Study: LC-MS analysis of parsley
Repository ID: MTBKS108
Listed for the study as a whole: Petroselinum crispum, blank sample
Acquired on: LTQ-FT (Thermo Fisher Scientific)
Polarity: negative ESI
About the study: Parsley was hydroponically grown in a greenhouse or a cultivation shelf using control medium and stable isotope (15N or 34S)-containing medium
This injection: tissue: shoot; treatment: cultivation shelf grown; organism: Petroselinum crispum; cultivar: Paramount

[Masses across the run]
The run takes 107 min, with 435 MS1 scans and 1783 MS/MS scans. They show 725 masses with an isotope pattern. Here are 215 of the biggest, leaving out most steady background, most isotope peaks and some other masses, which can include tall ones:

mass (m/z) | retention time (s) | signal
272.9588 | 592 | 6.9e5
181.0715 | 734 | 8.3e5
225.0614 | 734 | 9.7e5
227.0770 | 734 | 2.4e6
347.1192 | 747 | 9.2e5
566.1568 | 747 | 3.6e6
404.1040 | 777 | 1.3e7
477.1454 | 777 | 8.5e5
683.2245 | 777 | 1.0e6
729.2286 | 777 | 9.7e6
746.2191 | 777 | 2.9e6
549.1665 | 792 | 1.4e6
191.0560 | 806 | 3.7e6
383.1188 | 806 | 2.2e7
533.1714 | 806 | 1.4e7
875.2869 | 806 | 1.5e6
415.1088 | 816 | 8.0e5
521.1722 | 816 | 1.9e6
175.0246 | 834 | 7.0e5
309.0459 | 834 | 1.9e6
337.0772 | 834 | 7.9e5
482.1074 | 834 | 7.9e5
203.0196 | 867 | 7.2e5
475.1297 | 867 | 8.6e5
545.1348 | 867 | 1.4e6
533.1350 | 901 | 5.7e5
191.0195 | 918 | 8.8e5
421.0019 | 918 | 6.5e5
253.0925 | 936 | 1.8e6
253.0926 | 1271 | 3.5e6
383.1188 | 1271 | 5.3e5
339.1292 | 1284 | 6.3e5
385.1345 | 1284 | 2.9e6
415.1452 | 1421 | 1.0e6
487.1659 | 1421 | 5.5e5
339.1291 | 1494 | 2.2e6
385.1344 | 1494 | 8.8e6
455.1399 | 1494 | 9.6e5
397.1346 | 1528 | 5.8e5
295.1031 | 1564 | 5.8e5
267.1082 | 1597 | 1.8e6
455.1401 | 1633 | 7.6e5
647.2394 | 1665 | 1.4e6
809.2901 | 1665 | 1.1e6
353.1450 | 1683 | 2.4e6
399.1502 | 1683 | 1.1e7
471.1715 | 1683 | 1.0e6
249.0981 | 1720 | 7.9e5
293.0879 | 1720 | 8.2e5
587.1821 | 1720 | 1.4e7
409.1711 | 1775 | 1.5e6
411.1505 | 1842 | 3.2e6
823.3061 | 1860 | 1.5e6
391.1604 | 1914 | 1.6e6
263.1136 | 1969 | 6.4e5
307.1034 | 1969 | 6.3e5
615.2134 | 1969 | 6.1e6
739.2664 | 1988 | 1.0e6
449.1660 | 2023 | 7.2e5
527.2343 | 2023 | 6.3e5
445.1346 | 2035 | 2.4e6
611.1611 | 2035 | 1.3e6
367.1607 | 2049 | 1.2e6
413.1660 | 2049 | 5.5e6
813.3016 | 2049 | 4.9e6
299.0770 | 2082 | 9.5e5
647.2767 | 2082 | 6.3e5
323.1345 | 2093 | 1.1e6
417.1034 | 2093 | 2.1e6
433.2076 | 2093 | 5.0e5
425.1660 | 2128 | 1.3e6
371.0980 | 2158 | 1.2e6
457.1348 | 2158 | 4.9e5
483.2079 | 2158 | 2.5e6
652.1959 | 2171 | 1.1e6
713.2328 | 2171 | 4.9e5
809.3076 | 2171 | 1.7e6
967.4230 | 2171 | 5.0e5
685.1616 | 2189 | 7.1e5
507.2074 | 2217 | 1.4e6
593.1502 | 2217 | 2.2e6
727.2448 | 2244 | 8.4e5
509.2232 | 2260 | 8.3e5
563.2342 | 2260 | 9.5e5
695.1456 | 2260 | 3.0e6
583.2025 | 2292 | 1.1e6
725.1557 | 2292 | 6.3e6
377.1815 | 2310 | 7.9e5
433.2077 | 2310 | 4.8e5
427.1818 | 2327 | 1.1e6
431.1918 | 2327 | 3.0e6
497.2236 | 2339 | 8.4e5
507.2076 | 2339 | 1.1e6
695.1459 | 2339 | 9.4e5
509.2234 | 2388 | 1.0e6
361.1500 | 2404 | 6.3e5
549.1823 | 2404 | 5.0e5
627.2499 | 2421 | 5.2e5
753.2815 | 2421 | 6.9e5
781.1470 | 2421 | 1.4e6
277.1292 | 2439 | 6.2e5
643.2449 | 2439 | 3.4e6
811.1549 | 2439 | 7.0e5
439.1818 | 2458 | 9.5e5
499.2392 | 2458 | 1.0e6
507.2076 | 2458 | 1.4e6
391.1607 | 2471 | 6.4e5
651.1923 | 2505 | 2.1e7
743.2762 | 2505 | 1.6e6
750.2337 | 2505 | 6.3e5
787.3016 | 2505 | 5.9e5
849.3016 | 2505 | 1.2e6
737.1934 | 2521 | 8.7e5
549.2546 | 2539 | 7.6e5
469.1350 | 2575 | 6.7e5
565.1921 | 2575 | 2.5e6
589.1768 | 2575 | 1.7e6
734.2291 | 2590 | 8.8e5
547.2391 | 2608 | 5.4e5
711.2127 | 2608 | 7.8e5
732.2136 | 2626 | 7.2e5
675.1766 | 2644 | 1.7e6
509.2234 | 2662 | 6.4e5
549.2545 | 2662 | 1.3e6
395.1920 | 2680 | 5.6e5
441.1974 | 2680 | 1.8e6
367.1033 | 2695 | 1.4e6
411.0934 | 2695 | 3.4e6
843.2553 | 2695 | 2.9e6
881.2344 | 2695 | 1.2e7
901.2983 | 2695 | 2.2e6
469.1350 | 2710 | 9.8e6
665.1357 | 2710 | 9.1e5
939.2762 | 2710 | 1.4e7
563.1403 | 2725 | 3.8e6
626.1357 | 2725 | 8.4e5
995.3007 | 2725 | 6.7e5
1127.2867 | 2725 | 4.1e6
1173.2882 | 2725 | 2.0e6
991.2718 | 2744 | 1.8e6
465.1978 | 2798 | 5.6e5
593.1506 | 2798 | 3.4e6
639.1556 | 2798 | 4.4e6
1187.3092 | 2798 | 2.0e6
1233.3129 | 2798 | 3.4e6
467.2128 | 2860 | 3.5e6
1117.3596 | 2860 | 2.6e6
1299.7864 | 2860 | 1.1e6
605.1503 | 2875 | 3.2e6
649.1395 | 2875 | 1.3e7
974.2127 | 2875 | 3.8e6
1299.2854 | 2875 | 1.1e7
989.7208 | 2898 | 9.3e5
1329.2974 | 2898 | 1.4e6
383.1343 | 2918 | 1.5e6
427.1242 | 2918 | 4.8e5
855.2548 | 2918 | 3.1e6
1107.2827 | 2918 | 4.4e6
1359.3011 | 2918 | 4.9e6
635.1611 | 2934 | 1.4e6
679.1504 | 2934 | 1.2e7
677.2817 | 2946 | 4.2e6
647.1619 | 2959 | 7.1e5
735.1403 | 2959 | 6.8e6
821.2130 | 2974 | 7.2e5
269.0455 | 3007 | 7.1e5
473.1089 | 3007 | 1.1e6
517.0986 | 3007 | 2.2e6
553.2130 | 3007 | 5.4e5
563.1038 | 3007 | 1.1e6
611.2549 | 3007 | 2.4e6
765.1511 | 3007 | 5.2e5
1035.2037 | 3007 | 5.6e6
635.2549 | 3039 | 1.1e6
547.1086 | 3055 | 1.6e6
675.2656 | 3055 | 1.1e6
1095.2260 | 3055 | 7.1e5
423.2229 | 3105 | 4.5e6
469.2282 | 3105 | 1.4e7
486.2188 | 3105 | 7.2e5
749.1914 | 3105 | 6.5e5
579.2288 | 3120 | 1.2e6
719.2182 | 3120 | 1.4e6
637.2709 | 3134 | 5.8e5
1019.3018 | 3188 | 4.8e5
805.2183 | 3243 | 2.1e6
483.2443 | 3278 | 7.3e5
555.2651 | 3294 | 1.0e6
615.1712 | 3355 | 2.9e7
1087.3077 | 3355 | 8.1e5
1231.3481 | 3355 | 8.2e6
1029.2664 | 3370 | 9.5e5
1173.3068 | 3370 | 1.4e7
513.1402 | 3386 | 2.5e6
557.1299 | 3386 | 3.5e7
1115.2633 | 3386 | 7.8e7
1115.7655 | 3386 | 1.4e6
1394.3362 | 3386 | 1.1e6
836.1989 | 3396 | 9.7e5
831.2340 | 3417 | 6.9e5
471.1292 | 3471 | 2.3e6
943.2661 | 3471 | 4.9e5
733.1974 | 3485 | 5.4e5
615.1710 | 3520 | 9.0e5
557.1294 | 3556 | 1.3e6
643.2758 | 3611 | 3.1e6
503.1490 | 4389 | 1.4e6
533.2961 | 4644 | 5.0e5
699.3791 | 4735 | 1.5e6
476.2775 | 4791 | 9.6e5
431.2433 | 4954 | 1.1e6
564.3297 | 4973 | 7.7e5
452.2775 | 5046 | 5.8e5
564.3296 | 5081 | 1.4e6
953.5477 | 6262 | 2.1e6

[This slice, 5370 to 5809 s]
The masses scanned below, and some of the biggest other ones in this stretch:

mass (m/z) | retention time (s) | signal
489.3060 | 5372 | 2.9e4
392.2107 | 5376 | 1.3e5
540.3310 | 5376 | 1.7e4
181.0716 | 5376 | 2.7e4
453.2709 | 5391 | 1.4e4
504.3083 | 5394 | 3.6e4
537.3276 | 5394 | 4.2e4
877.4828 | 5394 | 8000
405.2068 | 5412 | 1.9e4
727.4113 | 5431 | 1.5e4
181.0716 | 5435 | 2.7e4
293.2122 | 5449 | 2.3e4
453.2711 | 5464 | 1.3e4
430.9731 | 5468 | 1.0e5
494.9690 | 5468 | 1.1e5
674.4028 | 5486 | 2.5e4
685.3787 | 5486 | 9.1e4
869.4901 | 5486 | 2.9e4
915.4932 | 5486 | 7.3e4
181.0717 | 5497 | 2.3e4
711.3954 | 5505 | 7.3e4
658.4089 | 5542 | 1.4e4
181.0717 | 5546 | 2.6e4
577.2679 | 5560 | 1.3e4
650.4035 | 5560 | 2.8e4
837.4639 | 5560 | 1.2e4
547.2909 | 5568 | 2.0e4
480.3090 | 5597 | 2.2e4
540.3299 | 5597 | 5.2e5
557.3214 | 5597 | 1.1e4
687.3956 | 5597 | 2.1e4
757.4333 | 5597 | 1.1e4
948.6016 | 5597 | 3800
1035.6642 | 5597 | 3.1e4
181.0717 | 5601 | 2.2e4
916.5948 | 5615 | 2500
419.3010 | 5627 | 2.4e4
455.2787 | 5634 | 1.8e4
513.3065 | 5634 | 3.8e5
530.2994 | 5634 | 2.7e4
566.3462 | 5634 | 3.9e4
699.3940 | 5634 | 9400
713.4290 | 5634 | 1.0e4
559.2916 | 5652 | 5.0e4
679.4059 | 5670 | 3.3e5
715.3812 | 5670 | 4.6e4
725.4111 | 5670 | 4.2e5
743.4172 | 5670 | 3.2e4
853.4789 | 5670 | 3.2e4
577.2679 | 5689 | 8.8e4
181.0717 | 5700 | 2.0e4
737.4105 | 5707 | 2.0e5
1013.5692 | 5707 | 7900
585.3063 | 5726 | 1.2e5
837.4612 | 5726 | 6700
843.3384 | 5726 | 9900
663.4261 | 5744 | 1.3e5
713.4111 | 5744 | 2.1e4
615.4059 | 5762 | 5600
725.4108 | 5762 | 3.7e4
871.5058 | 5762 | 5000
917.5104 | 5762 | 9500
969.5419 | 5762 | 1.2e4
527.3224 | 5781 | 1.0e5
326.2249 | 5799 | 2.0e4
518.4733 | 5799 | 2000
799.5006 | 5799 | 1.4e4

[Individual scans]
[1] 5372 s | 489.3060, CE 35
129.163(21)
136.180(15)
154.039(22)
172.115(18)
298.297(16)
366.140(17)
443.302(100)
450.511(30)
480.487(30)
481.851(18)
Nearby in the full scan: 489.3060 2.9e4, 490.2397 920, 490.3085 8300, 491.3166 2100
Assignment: Ion formula probably C25H45O9-. Much of the strong signal is not assigned to this ion.

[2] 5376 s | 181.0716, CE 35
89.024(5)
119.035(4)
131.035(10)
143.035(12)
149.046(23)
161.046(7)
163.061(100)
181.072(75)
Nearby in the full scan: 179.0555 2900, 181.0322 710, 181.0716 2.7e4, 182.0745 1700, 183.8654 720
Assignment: [M-H]- of C6H14O6; probably Mannitol, OCC(O)C(O)C(O)C(O)CO or a near isomer. Estimated probability 0.89.
Fragment ions: 89.024 C3H5O3- | 119.035 C4H7O4- | 131.035 C5H7O4- | 149.046 C5H9O5- | 163.061 C6H11O5- | 181.072 precursor

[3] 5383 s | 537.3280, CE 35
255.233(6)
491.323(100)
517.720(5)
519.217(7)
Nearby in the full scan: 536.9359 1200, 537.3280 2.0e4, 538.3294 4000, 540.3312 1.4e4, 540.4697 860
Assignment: Ion formula probably C26H49O11-. Estimated probability 0.78.
Fragment ions: 255.233 C16H31O2- | 491.323 C25H47O9-

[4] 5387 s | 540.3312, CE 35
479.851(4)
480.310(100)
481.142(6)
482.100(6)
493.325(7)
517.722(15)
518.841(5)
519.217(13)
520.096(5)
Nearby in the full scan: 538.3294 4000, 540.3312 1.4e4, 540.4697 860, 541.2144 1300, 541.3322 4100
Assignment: Ion formula probably C25H51NO9P-. Estimated probability 0.57.
Fragment ions: 480.310 C23H47NO7P-

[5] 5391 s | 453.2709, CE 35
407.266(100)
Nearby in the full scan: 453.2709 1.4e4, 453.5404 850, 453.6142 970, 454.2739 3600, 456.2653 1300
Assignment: Mass differences fit CH2O2 to 407.266. Candidate ion formulas, none certain: C21H41O10- 0.79; C22H37N4O6- 0.20.

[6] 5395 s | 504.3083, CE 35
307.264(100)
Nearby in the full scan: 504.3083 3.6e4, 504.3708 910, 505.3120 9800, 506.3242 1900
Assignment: Ion formula probably C25H47NO7P-. Estimated probability 0.65.
Fragment ions: 307.264 C20H35O2-

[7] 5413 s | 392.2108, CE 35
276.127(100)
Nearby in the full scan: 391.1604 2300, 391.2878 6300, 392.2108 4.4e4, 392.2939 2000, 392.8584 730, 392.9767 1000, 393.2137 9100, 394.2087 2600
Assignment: Candidate ion formulas, none certain: C20H31N3O3P- 0.90. Top candidate: [M-H]- of C20H32N3O3P.

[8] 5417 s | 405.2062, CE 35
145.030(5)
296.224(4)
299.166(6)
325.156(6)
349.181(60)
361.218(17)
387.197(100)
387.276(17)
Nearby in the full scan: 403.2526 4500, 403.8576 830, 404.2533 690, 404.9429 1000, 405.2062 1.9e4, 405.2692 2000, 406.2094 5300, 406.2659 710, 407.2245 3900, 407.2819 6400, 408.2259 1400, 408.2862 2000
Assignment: Candidate ion formulas, none certain: C18H33N2O6S- 0.23.

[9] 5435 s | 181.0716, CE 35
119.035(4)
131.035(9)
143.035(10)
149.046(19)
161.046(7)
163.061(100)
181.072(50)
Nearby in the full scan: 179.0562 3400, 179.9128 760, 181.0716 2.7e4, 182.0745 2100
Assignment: [M-H]- of C6H14O6; probably Mannitol, OCC(O)C(O)C(O)C(O)CO or a near isomer. Estimated probability 0.89. Likely class: Organooxygen compounds.
Fragment ions: 119.035 C4H7O4- | 131.035 C5H7O4- | 149.046 C5H9O5- | 163.061 C6H11O5- | 181.072 precursor

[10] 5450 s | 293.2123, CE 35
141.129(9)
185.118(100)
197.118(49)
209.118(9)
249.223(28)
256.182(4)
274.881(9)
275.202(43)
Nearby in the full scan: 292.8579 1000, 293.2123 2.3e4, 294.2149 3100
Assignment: C18H29O3-; most likely C18H30O3 as [M-H]-. No structure assigned. Estimated probability 0.87.
Fragment ions: 141.129 C9H17O- | 185.118 C10H17O3- | 197.118 C11H17O3- | 209.118 C12H17O3- | 249.223 C17H29O- | 275.202 C18H27O2-

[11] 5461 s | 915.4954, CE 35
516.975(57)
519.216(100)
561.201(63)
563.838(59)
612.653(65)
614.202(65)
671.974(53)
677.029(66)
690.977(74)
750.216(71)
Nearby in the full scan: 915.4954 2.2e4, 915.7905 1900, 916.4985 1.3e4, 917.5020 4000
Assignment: Ion formula probably C46H75O18-. This ion alone may not settle the call. Much of the strong signal is not assigned to this ion.

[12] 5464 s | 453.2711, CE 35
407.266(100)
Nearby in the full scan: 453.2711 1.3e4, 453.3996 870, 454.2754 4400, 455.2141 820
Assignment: Mass differences fit CH2O2 to 407.266. Candidate ion formulas, none certain: C22H37N4O6- 0.56.

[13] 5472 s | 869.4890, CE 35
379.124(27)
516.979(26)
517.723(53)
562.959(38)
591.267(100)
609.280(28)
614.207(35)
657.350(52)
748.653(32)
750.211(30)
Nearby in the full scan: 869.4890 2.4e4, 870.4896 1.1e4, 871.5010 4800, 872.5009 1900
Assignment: Ion formula probably C45H73O16-. Much of the strong signal is not assigned to this ion.

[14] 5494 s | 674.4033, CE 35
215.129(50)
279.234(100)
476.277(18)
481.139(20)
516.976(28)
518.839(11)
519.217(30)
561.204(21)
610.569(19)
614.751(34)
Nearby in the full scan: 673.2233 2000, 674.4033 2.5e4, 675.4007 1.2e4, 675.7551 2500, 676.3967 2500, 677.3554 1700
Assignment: Tentatively the lipid PS 28:2 (C34H62NO10P, [M-H]-). Much of the strong signal is not assigned to this ion.

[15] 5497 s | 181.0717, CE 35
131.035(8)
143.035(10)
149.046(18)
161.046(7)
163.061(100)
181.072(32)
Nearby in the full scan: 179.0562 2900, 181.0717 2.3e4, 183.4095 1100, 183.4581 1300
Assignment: [M-H]- of C6H14O6; probably Mannitol, OCC(O)C(O)C(O)C(O)CO or a near isomer. Estimated probability 0.89.
Fragment ions: 131.035 C5H7O4- | 149.046 C5H9O5- | 163.061 C6H11O5- | 181.072 precursor

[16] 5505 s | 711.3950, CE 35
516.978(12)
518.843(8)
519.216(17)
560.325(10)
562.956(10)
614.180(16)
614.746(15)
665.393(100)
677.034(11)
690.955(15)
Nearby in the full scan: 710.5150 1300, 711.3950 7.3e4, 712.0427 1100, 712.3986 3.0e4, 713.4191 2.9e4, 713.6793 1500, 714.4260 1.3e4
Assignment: Ion formula probably C37H59O13-. Estimated probability 0.83.
Fragment ions: 665.393 C36H57O11-

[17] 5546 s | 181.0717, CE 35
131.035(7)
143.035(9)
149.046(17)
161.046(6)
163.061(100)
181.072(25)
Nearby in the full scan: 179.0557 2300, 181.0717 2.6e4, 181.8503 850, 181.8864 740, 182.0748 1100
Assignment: [M-H]- of C6H14O6; probably Mannitol, OCC(O)C(O)C(O)C(O)CO or a near isomer. Estimated probability 0.89.
Fragment ions: 131.035 C5H7O4- | 149.046 C5H9O5- | 163.061 C6H11O5- | 181.072 precursor

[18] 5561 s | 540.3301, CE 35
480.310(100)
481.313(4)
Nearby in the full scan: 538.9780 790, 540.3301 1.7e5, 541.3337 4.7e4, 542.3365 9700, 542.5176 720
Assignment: Ion formula probably C25H51NO9P-. Estimated probability 0.66.
Fragment ions: 480.310 C23H47NO7P-

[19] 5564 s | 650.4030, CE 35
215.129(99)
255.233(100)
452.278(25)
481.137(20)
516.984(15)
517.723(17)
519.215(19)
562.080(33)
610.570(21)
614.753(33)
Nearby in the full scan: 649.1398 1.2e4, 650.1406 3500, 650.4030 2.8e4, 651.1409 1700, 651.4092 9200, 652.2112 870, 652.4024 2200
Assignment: Ion formula probably C32H61NO10P-. Estimated probability 0.58.
Fragment ions: 215.129 C11H19O4- | 255.233 C16H31O2- | 452.278 C21H43NO7P-

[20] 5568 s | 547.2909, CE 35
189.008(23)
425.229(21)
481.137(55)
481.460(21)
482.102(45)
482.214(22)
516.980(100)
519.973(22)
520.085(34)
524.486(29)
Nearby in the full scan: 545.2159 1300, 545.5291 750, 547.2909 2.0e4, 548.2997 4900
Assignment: Ion formula probably C30H43O9-. Much of the strong signal is not assigned to this ion.

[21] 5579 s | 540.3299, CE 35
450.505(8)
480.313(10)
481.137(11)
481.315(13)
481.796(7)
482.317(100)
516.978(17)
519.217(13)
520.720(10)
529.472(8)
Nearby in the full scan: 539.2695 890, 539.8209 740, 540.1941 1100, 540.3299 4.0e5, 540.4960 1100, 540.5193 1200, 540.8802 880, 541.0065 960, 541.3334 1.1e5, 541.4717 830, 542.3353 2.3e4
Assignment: Ion formula probably C25H51NO9P-. Much of the strong signal is not assigned to this ion.

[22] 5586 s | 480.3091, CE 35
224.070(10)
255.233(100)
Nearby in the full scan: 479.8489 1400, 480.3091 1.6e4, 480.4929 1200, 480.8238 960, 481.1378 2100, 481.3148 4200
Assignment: This mass peaks at the same time as that of scan 18, whose fragments include this mass, so it may be a piece formed before the scan. Without that clue: Ion formula probably C23H47NO7P-. Estimated probability 0.59.
Structure candidates for C23H48NO7P [M-H]-, most likely first: CCCCCCCCCCCCCCCC(=O)OCC(O)COP(=O)(O)OCCN(C)C: 0.16 | CCCCCCCCCCCCCCCC(=O)OC(COCC)COP(=O)(O)OCCN: 0.08 | something else: 0.76
Fragment ions: 224.070 C7H15NO5P- | 255.233 C16H31O2-

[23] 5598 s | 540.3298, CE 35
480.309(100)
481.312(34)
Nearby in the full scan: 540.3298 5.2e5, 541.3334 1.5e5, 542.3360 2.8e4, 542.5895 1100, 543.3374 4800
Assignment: Ion formula probably C25H51NO9P-. Estimated probability 0.70.
Fragment ions: 480.309 C23H47NO7P-

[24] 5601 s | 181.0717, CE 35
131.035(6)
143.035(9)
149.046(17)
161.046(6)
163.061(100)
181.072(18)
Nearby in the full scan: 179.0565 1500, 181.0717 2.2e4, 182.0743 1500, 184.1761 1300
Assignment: [M-H]- of C6H14O6; probably Mannitol, OCC(O)C(O)C(O)C(O)CO or a near isomer. Estimated probability 0.89. Likely class: Organooxygen compounds.
Fragment ions: 131.035 C5H7O4- | 149.046 C5H9O5- | 163.061 C6H11O5- | 181.072 precursor

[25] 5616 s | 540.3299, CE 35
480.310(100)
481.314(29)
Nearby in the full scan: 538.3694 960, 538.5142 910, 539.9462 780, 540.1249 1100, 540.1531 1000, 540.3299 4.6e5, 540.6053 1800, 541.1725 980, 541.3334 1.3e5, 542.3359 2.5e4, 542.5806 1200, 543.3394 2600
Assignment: Ion formula probably C25H51NO9P-. Estimated probability 0.66.
Fragment ions: 480.310 C23H47NO7P-

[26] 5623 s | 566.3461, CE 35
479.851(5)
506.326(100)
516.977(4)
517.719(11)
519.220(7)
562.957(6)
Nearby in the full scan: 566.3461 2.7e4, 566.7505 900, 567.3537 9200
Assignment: Ion formula probably C27H53NO9P-. Estimated probability 0.71. Likely class: Glycerophospholipids. This scan alone may not settle the call.
Fragment ions: 506.326 C25H49NO7P-

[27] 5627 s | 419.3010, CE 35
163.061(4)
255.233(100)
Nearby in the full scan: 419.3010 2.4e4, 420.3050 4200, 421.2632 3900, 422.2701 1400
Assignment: C22H43O7-; most likely C22H44O7 as [M-H]-. No structure assigned. Estimated probability 0.80.
Structure candidates, most likely first: 2,3,4,5,6-pentahydroxyhexyl hexadecanoate, CCCCCCCCCCCCCCCC(=O)OCC(O)C(O)C(O)C(O)CO as [M-H]-: 0.29 | [3-hydroxy-2,2-bis(hydroxymethyl)propyl] hexadecanoate, CCCCCCCCCCCCCCCC(=O)OCC(CO)(CO)CO as [M+HCOO]-: 0.05 | [2-hydroxy-3-(2-hydroxyethoxy)propyl] hexadecanoate, CCCCCCCCCCCCCCCC(=O)OCC(O)COCCO as [M+HCOO]-: 0.04 | CCCCCCCCCCCCCCCC(=O)OC(C(O)CO)C(O)C(O)CO as [M-H]-: 0.03 | something else: 0.59
Fragment ions: 163.061 C6H11O5- | 255.233 C16H31O2-

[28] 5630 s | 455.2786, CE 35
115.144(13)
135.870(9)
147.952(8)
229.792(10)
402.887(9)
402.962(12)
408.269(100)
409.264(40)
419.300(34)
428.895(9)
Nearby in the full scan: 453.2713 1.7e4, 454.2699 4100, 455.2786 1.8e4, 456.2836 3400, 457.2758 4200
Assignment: Ion formula probably C22H44ClO7-. This ion alone may not settle the call.

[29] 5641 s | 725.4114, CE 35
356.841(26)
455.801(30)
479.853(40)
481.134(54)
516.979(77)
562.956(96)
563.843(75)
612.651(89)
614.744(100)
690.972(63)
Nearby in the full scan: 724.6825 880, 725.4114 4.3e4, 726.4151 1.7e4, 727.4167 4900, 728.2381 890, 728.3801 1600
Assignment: Ion formula probably C38H61O13-. Much of the strong signal is not assigned to this ion.

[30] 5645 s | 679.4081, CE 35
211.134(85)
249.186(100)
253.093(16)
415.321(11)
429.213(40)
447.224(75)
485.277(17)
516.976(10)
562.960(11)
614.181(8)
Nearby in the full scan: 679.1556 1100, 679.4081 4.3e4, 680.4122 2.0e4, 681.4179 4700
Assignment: Appears at about the same time as scan 29, and the two masses fit one molecule, C37H60O11, as [M+HCOO]- there and [M-H]- here. Going by this scan only: Candidate ion formulas, none certain: C37H59O11- 0.32.

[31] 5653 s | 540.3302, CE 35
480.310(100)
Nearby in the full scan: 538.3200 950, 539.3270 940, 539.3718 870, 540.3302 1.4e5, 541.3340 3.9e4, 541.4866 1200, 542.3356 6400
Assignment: Ion formula probably C25H51NO9P-. This scan alone may not settle the call. Estimated probability 0.71.
Fragment ions: 480.310 C23H47NO7P-

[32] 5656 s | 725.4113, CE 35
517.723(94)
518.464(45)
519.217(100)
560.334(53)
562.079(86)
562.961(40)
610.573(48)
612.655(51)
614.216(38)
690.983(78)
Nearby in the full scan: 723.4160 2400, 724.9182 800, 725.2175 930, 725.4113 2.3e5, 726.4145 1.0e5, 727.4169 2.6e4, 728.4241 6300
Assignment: Ion formula probably C38H61O13-. Much of the strong signal is not assigned to this ion.

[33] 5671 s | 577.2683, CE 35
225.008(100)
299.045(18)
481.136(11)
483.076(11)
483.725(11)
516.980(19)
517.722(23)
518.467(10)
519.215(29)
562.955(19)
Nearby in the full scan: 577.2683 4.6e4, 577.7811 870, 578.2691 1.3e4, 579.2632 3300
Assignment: Ion formula probably C27H45O11S-. Much of the strong signal is not assigned to this ion.

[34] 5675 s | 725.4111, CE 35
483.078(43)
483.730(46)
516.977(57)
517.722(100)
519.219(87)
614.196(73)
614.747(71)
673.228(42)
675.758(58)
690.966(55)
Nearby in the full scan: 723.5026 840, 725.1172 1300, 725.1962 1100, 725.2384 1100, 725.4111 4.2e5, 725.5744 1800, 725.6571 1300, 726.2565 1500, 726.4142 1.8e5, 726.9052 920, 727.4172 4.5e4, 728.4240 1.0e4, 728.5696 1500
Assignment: Ion formula probably C38H61O13-. Much of the strong signal is not assigned to this ion.

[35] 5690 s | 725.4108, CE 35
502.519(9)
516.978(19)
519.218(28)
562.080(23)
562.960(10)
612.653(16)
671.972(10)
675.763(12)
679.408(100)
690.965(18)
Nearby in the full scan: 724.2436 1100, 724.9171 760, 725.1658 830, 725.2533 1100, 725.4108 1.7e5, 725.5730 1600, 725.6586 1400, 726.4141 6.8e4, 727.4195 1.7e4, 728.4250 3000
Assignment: Ion formula probably C38H61O13-. Much of the strong signal is not assigned to this ion.

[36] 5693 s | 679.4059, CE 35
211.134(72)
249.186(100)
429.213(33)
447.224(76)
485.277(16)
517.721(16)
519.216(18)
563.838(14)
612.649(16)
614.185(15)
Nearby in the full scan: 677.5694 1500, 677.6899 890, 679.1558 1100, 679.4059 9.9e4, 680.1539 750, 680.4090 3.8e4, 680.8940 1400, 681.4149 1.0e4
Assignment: This mass peaks at the same time as that of scan 29, and the two masses fit one molecule, C37H60O11, as [M+HCOO]- there and [M-H]- here. The ion is then C37H59O11-.
Fragment ions: 211.134 C12H19O3- | 249.186 C16H25O2- | 429.213 C21H33O9- | 447.224 C21H35O10- | 485.277 C25H41O9-

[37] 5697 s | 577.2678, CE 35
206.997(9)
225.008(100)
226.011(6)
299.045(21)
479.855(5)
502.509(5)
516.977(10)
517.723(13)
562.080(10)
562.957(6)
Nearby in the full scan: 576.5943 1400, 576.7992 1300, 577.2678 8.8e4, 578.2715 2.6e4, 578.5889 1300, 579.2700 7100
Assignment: Ion formula probably C27H45O11S-. Estimated probability 0.54.
Fragment ions: 206.997 C6H7O6S- | 225.008 C6H9O7S- | 299.045 C9H15O9S-

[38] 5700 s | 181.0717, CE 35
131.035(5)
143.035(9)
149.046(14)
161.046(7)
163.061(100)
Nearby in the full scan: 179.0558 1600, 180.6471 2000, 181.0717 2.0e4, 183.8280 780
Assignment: [M-H]- of C6H14O6; probably Mannitol, OCC(O)C(O)C(O)C(O)CO or a near isomer. Estimated probability 0.89. Likely class: Organooxygen compounds.
Fragment ions: 131.035 C5H7O4- | 149.046 C5H9O5- | 163.061 C6H11O5-

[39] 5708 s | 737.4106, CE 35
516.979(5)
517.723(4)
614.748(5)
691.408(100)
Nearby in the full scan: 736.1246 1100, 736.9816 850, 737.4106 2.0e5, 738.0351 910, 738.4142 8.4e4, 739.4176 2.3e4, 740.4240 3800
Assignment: Ion formula probably C39H61O13-. Estimated probability 0.64.
Fragment ions: 691.408 C38H59O11-

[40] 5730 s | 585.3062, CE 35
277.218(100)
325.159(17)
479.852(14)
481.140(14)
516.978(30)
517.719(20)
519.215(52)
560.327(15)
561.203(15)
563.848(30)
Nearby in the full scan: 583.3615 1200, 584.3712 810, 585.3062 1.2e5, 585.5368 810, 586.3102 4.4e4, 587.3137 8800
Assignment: Ion formula probably C33H45O9-. Much of the strong signal is not assigned to this ion.

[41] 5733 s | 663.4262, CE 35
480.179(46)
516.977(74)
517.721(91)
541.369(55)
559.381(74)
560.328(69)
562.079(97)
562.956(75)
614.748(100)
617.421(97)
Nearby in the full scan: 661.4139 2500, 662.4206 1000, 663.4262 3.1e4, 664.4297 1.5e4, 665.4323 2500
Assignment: Ion formula probably C41H59O7-. Much of the strong signal is not assigned to this ion.

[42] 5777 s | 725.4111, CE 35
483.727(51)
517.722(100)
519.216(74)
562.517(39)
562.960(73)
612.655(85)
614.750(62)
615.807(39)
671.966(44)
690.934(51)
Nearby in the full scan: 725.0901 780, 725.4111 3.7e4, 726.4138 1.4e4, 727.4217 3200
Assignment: Ion formula probably C38H61O13-. Much of the strong signal is not assigned to this ion.

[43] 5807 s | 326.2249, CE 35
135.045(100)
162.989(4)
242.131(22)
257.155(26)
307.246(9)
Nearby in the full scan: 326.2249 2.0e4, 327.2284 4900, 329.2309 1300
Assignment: Candidate ion formulas, none certain: C18H33NO2P- 0.27.

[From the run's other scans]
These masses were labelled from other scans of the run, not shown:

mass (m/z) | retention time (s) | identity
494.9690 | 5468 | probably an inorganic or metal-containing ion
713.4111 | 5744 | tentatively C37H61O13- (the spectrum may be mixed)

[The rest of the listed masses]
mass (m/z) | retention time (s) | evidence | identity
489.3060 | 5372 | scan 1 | tentatively C25H45O9- (the spectrum may be mixed)
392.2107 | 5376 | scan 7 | no label
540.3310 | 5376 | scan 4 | tentatively C25H51NO9P-
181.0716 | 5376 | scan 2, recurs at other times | likely Mannitol or an isomer, C6H14O6 [M-H]- (perhaps background, or a peak's tail)
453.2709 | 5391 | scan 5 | no label
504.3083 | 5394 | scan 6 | tentatively C25H47NO7P-
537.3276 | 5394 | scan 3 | tentatively C26H49O11-
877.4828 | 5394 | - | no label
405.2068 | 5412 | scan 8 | no label
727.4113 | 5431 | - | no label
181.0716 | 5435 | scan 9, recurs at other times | likely Mannitol or an isomer, C6H14O6 [M-H]- (perhaps background, or a peak's tail)
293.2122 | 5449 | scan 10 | probably C18H30O3 [M-H]-
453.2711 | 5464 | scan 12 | no label
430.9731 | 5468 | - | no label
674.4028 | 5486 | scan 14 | tentatively PS 28:2, C34H62NO10P [M-H]- (the spectrum may be mixed)
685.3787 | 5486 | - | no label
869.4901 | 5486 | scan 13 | tentatively C45H73O16- (the spectrum may be mixed)
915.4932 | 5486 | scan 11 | tentatively C46H75O18- (the spectrum may be mixed)
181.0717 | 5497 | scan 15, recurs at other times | likely Mannitol or an isomer, C6H14O6 [M-H]- (perhaps background, or a peak's tail)
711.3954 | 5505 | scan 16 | tentatively C37H59O13-
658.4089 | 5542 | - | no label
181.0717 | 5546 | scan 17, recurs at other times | likely Mannitol or an isomer, C6H14O6 [M-H]- (perhaps background, or a peak's tail)
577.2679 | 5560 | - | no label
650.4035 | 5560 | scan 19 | tentatively C32H61NO10P-
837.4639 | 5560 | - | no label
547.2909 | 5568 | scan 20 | tentatively C30H43O9- (the spectrum may be mixed)
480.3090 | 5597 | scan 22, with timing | C23H47NO7P-, probably an in-source fragment of the molecule that gives 540.3299 (tentatively C25H51NO9P-)
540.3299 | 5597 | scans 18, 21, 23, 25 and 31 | tentatively C25H51NO9P-
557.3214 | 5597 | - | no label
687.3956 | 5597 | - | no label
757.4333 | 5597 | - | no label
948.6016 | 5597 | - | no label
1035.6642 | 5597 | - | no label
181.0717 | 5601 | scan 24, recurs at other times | likely Mannitol or an isomer, C6H14O6 [M-H]- (perhaps background, or a peak's tail)
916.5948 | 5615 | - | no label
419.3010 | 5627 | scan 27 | probably C22H44O7 [M-H]-
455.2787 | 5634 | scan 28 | tentatively C22H44ClO7-
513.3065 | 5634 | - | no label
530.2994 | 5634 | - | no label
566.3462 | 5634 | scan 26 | tentatively C27H53NO9P-
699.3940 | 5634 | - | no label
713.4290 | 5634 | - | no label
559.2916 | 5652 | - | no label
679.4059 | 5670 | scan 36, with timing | probably [M-H]- of the molecule that gives 725.4111 (tentatively C37H60O11)
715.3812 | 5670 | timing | probably [M+Cl]- of the molecule that gives 725.4111 (tentatively C37H60O11)
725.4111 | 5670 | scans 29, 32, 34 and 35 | tentatively C38H61O13- (the spectrum may be mixed), which with 679.4059 and 715.3812 fits [M+HCOO]- of C37H60O11
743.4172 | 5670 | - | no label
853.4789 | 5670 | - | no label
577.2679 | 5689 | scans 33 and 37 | tentatively C27H45O11S- (the spectrum may be mixed)
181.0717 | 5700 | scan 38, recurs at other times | likely Mannitol or an isomer, C6H14O6 [M-H]- (perhaps background, or a peak's tail)
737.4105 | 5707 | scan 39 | tentatively C39H61O13-
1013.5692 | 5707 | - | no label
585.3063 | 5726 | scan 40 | tentatively C33H45O9- (the spectrum may be mixed)
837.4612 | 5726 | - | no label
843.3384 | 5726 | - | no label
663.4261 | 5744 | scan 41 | tentatively C41H59O7- (the spectrum may be mixed)
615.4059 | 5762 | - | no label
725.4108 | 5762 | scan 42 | tentatively C38H61O13- (the spectrum may be mixed)
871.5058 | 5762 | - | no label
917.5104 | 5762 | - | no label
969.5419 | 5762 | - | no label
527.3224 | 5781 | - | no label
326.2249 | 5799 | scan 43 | no label
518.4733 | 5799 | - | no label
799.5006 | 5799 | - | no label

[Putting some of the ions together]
- At 5670 s, 3 masses probably come from one molecule, C37H60O11: 725.4111 [M+HCOO]-, 679.4059 [M-H]- and 715.3812 [M+Cl]-.